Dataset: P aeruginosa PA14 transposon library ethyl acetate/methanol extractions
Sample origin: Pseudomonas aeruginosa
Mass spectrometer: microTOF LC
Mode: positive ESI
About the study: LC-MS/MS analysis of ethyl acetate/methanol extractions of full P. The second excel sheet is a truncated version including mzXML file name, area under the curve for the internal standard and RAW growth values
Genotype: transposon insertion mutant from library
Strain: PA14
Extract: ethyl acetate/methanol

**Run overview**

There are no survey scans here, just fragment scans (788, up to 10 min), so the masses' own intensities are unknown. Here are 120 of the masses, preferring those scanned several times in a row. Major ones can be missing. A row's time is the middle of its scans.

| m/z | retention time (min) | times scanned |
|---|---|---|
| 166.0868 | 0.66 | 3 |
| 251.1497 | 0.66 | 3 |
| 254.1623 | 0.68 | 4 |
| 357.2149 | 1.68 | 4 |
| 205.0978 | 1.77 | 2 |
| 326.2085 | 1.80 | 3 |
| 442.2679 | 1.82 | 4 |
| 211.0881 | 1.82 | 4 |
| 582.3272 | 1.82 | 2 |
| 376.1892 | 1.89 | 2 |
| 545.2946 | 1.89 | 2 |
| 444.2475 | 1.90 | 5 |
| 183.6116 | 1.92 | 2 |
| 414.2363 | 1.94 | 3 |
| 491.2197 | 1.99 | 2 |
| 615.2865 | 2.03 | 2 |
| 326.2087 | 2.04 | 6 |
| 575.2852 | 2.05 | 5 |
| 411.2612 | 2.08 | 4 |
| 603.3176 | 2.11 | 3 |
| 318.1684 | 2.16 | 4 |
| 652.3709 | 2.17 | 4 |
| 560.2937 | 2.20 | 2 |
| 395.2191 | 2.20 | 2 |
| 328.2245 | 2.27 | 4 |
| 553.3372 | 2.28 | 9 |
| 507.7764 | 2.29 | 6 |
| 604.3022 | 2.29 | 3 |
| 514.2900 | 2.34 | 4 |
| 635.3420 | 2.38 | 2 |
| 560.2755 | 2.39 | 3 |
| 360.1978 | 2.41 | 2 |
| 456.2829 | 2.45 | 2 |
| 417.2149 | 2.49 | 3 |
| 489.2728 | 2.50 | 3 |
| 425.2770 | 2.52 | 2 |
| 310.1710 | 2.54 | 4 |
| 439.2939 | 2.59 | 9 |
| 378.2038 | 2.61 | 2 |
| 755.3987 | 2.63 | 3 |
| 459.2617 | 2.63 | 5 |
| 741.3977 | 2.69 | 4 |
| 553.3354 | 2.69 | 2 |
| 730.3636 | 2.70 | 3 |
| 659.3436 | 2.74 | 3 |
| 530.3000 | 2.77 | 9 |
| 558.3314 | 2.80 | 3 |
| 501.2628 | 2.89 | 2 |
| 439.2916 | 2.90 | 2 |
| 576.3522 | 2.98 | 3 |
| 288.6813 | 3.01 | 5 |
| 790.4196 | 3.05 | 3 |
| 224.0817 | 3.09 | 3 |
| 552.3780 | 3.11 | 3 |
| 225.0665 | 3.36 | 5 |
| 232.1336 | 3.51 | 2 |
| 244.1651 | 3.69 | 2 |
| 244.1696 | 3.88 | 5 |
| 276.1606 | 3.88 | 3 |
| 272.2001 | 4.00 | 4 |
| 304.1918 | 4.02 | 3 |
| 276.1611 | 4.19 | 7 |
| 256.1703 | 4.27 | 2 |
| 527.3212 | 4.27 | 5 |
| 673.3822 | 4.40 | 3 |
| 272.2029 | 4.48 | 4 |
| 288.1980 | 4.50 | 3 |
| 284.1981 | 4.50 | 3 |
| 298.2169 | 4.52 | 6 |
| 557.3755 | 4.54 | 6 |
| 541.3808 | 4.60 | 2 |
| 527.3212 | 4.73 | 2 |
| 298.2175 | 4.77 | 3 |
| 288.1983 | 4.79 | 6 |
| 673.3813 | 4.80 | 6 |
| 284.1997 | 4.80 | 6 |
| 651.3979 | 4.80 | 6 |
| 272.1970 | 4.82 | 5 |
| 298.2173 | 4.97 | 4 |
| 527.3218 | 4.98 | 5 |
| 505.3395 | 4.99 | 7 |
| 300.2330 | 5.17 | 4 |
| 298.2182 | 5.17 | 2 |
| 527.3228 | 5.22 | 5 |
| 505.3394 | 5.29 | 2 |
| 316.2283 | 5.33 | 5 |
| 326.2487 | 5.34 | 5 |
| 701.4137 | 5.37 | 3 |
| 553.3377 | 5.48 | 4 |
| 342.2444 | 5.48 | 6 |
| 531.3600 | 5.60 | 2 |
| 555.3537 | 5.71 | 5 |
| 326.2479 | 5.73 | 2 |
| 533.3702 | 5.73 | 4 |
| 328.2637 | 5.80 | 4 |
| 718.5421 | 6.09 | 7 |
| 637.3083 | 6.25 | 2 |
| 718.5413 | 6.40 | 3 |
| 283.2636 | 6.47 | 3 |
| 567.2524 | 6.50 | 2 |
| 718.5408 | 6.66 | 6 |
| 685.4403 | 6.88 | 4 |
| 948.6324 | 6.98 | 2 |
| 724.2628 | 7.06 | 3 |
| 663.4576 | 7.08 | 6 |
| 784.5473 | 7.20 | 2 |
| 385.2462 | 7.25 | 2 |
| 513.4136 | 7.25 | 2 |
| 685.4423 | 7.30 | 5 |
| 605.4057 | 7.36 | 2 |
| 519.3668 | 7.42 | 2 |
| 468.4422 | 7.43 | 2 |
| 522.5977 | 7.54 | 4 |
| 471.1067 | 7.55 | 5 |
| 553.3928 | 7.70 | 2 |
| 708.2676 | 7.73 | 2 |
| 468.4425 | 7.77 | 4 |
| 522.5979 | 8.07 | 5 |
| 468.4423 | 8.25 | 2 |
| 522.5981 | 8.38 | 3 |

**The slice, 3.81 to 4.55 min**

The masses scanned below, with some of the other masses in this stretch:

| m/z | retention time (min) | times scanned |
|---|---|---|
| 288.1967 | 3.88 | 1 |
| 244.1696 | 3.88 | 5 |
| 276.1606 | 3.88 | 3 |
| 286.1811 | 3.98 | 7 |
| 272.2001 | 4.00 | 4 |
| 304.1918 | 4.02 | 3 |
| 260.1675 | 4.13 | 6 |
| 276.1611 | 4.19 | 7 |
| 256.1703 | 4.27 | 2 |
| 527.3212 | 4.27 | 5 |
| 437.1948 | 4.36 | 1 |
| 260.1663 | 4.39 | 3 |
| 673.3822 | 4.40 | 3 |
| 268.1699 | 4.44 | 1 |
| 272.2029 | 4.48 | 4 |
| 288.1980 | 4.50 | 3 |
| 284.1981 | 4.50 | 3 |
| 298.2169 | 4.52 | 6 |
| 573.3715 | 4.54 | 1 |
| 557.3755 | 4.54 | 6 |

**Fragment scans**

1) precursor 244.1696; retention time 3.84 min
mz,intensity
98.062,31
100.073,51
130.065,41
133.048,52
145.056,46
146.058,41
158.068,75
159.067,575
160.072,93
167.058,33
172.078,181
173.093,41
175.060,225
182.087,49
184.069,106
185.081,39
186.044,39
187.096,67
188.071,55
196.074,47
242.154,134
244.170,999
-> [M+H]+ of C16H21NO, probably HHQ, CCCCCCCc1cc(=O)c2ccccc2[nH]1. Class: Quinolines and derivatives.
Annotated peaks: 130.065 C9H8N+; 146.058 C9H8NO+ (piece *c1cc(=O)c2ccccc2[nH]1); 172.078 C11H10NO+ (piece *CCc1cc(=O)c2ccccc2[nH]1); 244.170 C16H22NO+ (precursor)
Candidates for C16H21NO [M+H]+, with the chance of each: 0.88 HHQ, CCCCCCCc1cc(=O)c2ccccc2[nH]1; 0.12 other

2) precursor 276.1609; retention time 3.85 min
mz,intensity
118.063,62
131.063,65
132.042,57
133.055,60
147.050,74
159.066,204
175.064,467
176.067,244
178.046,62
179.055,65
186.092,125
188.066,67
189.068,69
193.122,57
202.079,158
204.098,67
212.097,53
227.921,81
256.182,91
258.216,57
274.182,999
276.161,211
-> Tentative composition C16H22NO3+. A better scan would help confirm this. Much of the strong signal is not assigned to this ion.

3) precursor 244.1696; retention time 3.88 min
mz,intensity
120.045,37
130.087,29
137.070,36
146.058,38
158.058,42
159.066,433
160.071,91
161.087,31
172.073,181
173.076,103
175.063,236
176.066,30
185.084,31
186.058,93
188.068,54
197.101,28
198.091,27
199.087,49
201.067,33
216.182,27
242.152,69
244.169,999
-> Ion formula C16H22NO+; adduct and structure open.

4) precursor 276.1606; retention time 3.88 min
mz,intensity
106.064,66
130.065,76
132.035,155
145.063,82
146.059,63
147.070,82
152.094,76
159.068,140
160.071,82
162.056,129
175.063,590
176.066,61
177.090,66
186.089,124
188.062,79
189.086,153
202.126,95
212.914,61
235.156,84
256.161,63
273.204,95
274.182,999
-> Tentative composition C16H22NO3+. A better scan would help confirm this. Much of the strong signal is not assigned to this ion.

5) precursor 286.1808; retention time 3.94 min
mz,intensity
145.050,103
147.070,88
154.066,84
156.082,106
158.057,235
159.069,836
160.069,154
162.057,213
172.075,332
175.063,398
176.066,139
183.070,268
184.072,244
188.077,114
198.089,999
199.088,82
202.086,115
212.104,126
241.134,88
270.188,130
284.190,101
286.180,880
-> Ion formula C18H24NO2+; adduct and structure open. Much of the strong signal is not assigned to this ion.

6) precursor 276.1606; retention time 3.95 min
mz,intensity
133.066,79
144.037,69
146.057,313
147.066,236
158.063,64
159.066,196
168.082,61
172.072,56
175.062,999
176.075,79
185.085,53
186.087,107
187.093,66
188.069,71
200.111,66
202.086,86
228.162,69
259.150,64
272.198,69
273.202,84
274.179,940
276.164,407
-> Likely formula C16H21NO3 ([M+H]+, ion C16H22NO3+). A better scan would help confirm this.
Annotated peaks: 133.066 C9H9O+; 188.069 C11H10NO2+ (C5H12O lost); 202.086 C12H12NO2+ (C4H10O lost)
Candidates, with the chance of each: 0.11 2-heptyl-1,3-dihydroxyquinolin-4-one, CCCCCCCc1c(O)c(=O)c2ccccc2n1O as [M+H]+; 0.09 1-hydroxy-2-(7-hydroxyheptyl)quinolin-1-ium-4-ol, OCCCCCCCc1cc(O)c2ccccc2[n+]1O as [M+H]+; 0.09 3-hydroxy-2-(7-hydroxyheptyl)-1H-quinolin-4-one, OCCCCCCCc1nc2ccccc2c(O)c1O as [M+H]+ (in silico); 0.71 other

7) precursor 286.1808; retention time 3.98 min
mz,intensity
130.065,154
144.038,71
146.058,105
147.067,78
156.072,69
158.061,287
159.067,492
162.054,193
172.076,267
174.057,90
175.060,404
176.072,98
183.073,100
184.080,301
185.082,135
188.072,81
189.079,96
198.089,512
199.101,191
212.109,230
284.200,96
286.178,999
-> Ion formula C18H24NO2+; adduct and structure open. Class: Quinolines and derivatives.
Annotated peaks: 130.065 C9H8N+; 146.058 C9H8NO+; 158.061 C10H8NO+; 162.054 C9H8NO2+; 172.076 C11H10NO+; 174.057 C10H8NO2+; 176.072 C10H10NO2+; 188.072 C11H10NO2+ (C7H14 lost); 212.109 C14H14NO+ (C4H10O lost); 286.178 C18H24NO2+ (precursor)

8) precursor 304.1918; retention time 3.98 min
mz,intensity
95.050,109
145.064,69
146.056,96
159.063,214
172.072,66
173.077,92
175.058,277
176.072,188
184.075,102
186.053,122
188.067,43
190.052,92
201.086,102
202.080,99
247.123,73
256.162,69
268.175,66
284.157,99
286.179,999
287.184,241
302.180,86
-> Tentative composition C18H26NO3+. A better scan would help confirm this.
Annotated peaks: 95.050 C6H7O+; 145.064 C10H9O+; 176.072 C10H10NO2+; 190.052 C10H8NO3+; 286.179 C18H24NO2+ (H2O lost)

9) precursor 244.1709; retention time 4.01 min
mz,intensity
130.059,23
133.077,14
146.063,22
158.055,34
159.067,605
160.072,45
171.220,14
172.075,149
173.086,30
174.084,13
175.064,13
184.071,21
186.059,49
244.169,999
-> Tentative composition C16H22NO+. A better scan would help confirm this.
Annotated peaks: 172.075 C11H10NO+ (C5H12 lost); 244.169 C16H22NO+ (precursor)
Candidates for C16H21NO [M+H]+, with the chance of each: 0.09 HHQ, CCCCCCCc1cc(=O)c2ccccc2[nH]1; 0.03 2-(5-methylhexyl)-1H-quinolin-4-one, CC(C)CCCCc1cc(=O)c2ccccc2[nH]1; 0.88 other

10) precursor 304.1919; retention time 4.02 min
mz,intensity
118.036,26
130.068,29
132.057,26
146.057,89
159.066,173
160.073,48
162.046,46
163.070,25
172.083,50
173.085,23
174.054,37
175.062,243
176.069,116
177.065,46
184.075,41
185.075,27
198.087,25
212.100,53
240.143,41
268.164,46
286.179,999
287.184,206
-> Tentative composition C18H26NO3+.
Annotated peaks: 176.069 C10H10NO2+; 286.179 C18H24NO2+ (H2O lost)

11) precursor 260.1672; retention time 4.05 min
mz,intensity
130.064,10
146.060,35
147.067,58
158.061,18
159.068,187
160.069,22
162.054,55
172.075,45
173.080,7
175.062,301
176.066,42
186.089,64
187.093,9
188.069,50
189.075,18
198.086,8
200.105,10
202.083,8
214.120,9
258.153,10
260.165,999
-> Reads as calcium adduct ion (CaC15H26N+).

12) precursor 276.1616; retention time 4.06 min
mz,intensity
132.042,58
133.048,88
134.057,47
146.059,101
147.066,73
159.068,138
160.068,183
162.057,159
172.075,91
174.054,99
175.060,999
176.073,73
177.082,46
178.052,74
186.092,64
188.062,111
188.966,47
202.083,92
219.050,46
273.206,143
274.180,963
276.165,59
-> Tentative composition C16H22NO3+. A better scan would help confirm this. Much of the strong signal is not assigned to this ion.

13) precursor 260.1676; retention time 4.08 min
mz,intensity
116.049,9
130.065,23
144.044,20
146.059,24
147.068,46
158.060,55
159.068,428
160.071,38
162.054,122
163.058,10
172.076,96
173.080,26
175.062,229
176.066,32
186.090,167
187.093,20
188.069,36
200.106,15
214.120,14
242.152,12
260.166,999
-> Reads as calcium adduct ion (CaC15H26N+).

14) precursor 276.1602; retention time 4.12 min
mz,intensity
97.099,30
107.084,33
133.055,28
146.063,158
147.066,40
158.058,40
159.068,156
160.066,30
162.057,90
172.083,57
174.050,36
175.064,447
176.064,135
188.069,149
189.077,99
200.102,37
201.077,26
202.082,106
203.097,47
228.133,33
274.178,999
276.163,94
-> Tentative composition C16H22NO3+. A better scan would help confirm this. Much of the strong signal is not assigned to this ion.

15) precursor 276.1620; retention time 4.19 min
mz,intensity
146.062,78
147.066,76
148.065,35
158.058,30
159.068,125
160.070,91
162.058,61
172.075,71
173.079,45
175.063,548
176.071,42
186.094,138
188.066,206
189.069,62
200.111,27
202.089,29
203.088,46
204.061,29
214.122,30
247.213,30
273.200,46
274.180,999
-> Tentative composition C16H22NO3+. A better scan would help confirm this. Much of the strong signal is not assigned to this ion.

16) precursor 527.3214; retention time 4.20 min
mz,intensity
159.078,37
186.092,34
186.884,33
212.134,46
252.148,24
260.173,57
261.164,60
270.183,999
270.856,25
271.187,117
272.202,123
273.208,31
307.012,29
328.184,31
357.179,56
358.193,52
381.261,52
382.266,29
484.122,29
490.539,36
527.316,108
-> Tentatively Rha-C10-C10, CCCCCCCC(CC(=O)O)OC(=O)CC(CCCCCCC)OC1OC(C)C(O)C(O)C1O or a related isomer (C26H48O9, [M+Na]+).
Annotated peaks: 381.261 C20H38NaO5+; 527.316 C26H48NaO9+ (precursor)

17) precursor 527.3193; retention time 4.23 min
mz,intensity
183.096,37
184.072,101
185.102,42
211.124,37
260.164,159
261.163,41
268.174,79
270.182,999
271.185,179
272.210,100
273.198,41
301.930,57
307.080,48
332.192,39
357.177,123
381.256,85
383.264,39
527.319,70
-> Tentatively Rha-C10-C10, CCCCCCCC(CC(=O)O)OC(=O)CC(CCCCCCC)OC1OC(C)C(O)C(O)C1O or a related isomer (C26H48O9, [M+Na]+).

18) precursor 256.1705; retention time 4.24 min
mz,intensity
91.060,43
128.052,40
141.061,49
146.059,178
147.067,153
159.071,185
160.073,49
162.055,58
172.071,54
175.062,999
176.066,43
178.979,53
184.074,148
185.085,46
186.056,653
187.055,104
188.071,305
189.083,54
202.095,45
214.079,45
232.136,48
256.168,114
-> Ion formula C17H22NO+; adduct and structure open. A better scan would help confirm this. Much of the strong signal is not assigned to this ion.

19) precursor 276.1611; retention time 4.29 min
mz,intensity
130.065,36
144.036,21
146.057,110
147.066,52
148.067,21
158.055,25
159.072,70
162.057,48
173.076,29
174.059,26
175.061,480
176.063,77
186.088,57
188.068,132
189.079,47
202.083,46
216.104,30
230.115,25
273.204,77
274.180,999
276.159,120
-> Likely formula C16H21NO3 ([M+H]+, ion C16H22NO3+). Much of the strong signal is not assigned to this ion.

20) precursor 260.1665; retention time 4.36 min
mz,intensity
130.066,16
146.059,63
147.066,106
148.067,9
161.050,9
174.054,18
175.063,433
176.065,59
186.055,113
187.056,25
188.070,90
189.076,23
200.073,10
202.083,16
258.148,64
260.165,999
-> Likely formula C16H21NO2 ([M+H]+, ion C16H22NO2+).
Annotated peaks: 146.059 C9H8NO+; 174.054 C10H8NO2+ (C6H14 lost); 188.070 C11H10NO2+ (C5H12 lost); 260.165 C16H22NO2+ (precursor)
Candidates for C16H21NO2 [M+H]+, with the chance of each: 0.39 2-heptyl-3-hydroxy-4(1H)-Quinolone, CCCCCCCc1nc2ccccc2c(O)c1O; 0.61 other

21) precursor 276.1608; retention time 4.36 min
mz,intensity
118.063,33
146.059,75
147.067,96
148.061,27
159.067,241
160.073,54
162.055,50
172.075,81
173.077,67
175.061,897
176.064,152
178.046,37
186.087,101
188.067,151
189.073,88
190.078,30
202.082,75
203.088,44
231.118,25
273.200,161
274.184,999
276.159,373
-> Ion formula C16H22NO3+; adduct and structure open. A better scan would help confirm this.

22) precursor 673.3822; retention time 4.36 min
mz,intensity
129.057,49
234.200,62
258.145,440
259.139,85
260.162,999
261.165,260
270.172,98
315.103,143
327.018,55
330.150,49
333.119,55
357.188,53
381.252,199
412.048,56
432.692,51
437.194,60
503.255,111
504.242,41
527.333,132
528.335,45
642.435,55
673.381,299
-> Tentatively Rha-Rha-C10-C10, CCCCCCCC(CC(=O)O)OC(=O)CC(CCCCCCC)OC1OC(C)C(O)C(O)C1OC1OC(C)C(O)C(O)C1O or a related isomer (C32H58O13, [M+Na]+). A better scan would help confirm this.
Annotated peaks: 381.252 C18H37O8+; 673.381 C32H58NaO13+ (precursor)

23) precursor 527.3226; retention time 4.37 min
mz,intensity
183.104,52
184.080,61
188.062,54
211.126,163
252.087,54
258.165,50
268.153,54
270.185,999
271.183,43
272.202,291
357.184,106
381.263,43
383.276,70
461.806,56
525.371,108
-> Tentatively Rha-C10-C10, CCCCCCCC(CC(=O)O)OC(=O)CC(CCCCCCC)OC1OC(C)C(O)C(O)C1O or a related isomer (C26H48O9, [M+Na]+). A better scan would help confirm this.
Candidates for C26H48O9 [M+Na]+, with the chance of each: 0.33 Rha-C10-C10, CCCCCCCC(CC(=O)O)OC(=O)CC(CCCCCCC)OC1OC(C)C(O)C(O)C1O; 0.67 other

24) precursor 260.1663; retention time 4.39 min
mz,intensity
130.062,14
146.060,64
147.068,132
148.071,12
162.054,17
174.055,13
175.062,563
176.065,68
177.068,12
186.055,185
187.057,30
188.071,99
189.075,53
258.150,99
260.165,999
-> Likely formula C16H21NO2 ([M+H]+, ion C16H22NO2+).
Annotated peaks: 146.060 C9H8NO+; 188.071 C11H10NO2+ (C5H12 lost); 260.165 C16H22NO2+ (precursor)
Candidates for C16H21NO2 [M+H]+, with the chance of each: 0.39 2-heptyl-3-hydroxy-4(1H)-Quinolone, CCCCCCCc1nc2ccccc2c(O)c1O; 0.61 other

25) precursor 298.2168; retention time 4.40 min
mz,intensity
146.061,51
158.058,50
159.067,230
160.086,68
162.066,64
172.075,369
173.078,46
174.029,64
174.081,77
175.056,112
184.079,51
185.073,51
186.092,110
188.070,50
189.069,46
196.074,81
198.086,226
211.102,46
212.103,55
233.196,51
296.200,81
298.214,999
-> Likely formula C20H27NO ([M+H]+, ion C20H28NO+).

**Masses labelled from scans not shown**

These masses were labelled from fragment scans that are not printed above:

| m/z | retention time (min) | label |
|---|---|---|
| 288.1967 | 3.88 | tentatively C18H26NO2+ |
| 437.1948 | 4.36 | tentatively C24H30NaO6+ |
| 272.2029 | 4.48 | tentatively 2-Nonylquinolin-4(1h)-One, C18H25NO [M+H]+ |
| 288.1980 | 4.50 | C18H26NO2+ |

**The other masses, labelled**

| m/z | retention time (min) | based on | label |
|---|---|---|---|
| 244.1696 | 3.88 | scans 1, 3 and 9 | likely HHQ, C16H21NO [M+H]+ |
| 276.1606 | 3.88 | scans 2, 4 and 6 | probably C16H21NO3 [M+H]+ |
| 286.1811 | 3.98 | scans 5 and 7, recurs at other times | probably C18H24NO2+ (the spectrum may be mixed) (perhaps background, or a peak's tail) |
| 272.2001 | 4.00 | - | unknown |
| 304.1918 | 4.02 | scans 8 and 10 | tentatively C18H26NO3+ |
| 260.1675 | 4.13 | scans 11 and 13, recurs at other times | probably a calcium adduct ion (perhaps background, or a peak's tail) |
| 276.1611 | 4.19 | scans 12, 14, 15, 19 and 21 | probably C16H21NO3 [M+H]+ (the spectrum may be mixed) |
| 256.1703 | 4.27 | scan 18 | probably C17H22NO+ (the spectrum may be mixed) |
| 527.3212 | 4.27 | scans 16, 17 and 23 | tentatively Rha-C10-C10 or an isomer, C26H48O9 [M+Na]+ |
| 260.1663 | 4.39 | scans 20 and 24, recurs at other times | probably C16H21NO2 [M+H]+ (perhaps background, or a peak's tail) |
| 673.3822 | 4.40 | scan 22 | tentatively Rha-Rha-C10-C10 or an isomer, C32H58O13 [M+Na]+ |
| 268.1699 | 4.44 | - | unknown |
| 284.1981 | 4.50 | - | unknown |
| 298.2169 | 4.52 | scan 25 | probably C20H27NO [M+H]+ |
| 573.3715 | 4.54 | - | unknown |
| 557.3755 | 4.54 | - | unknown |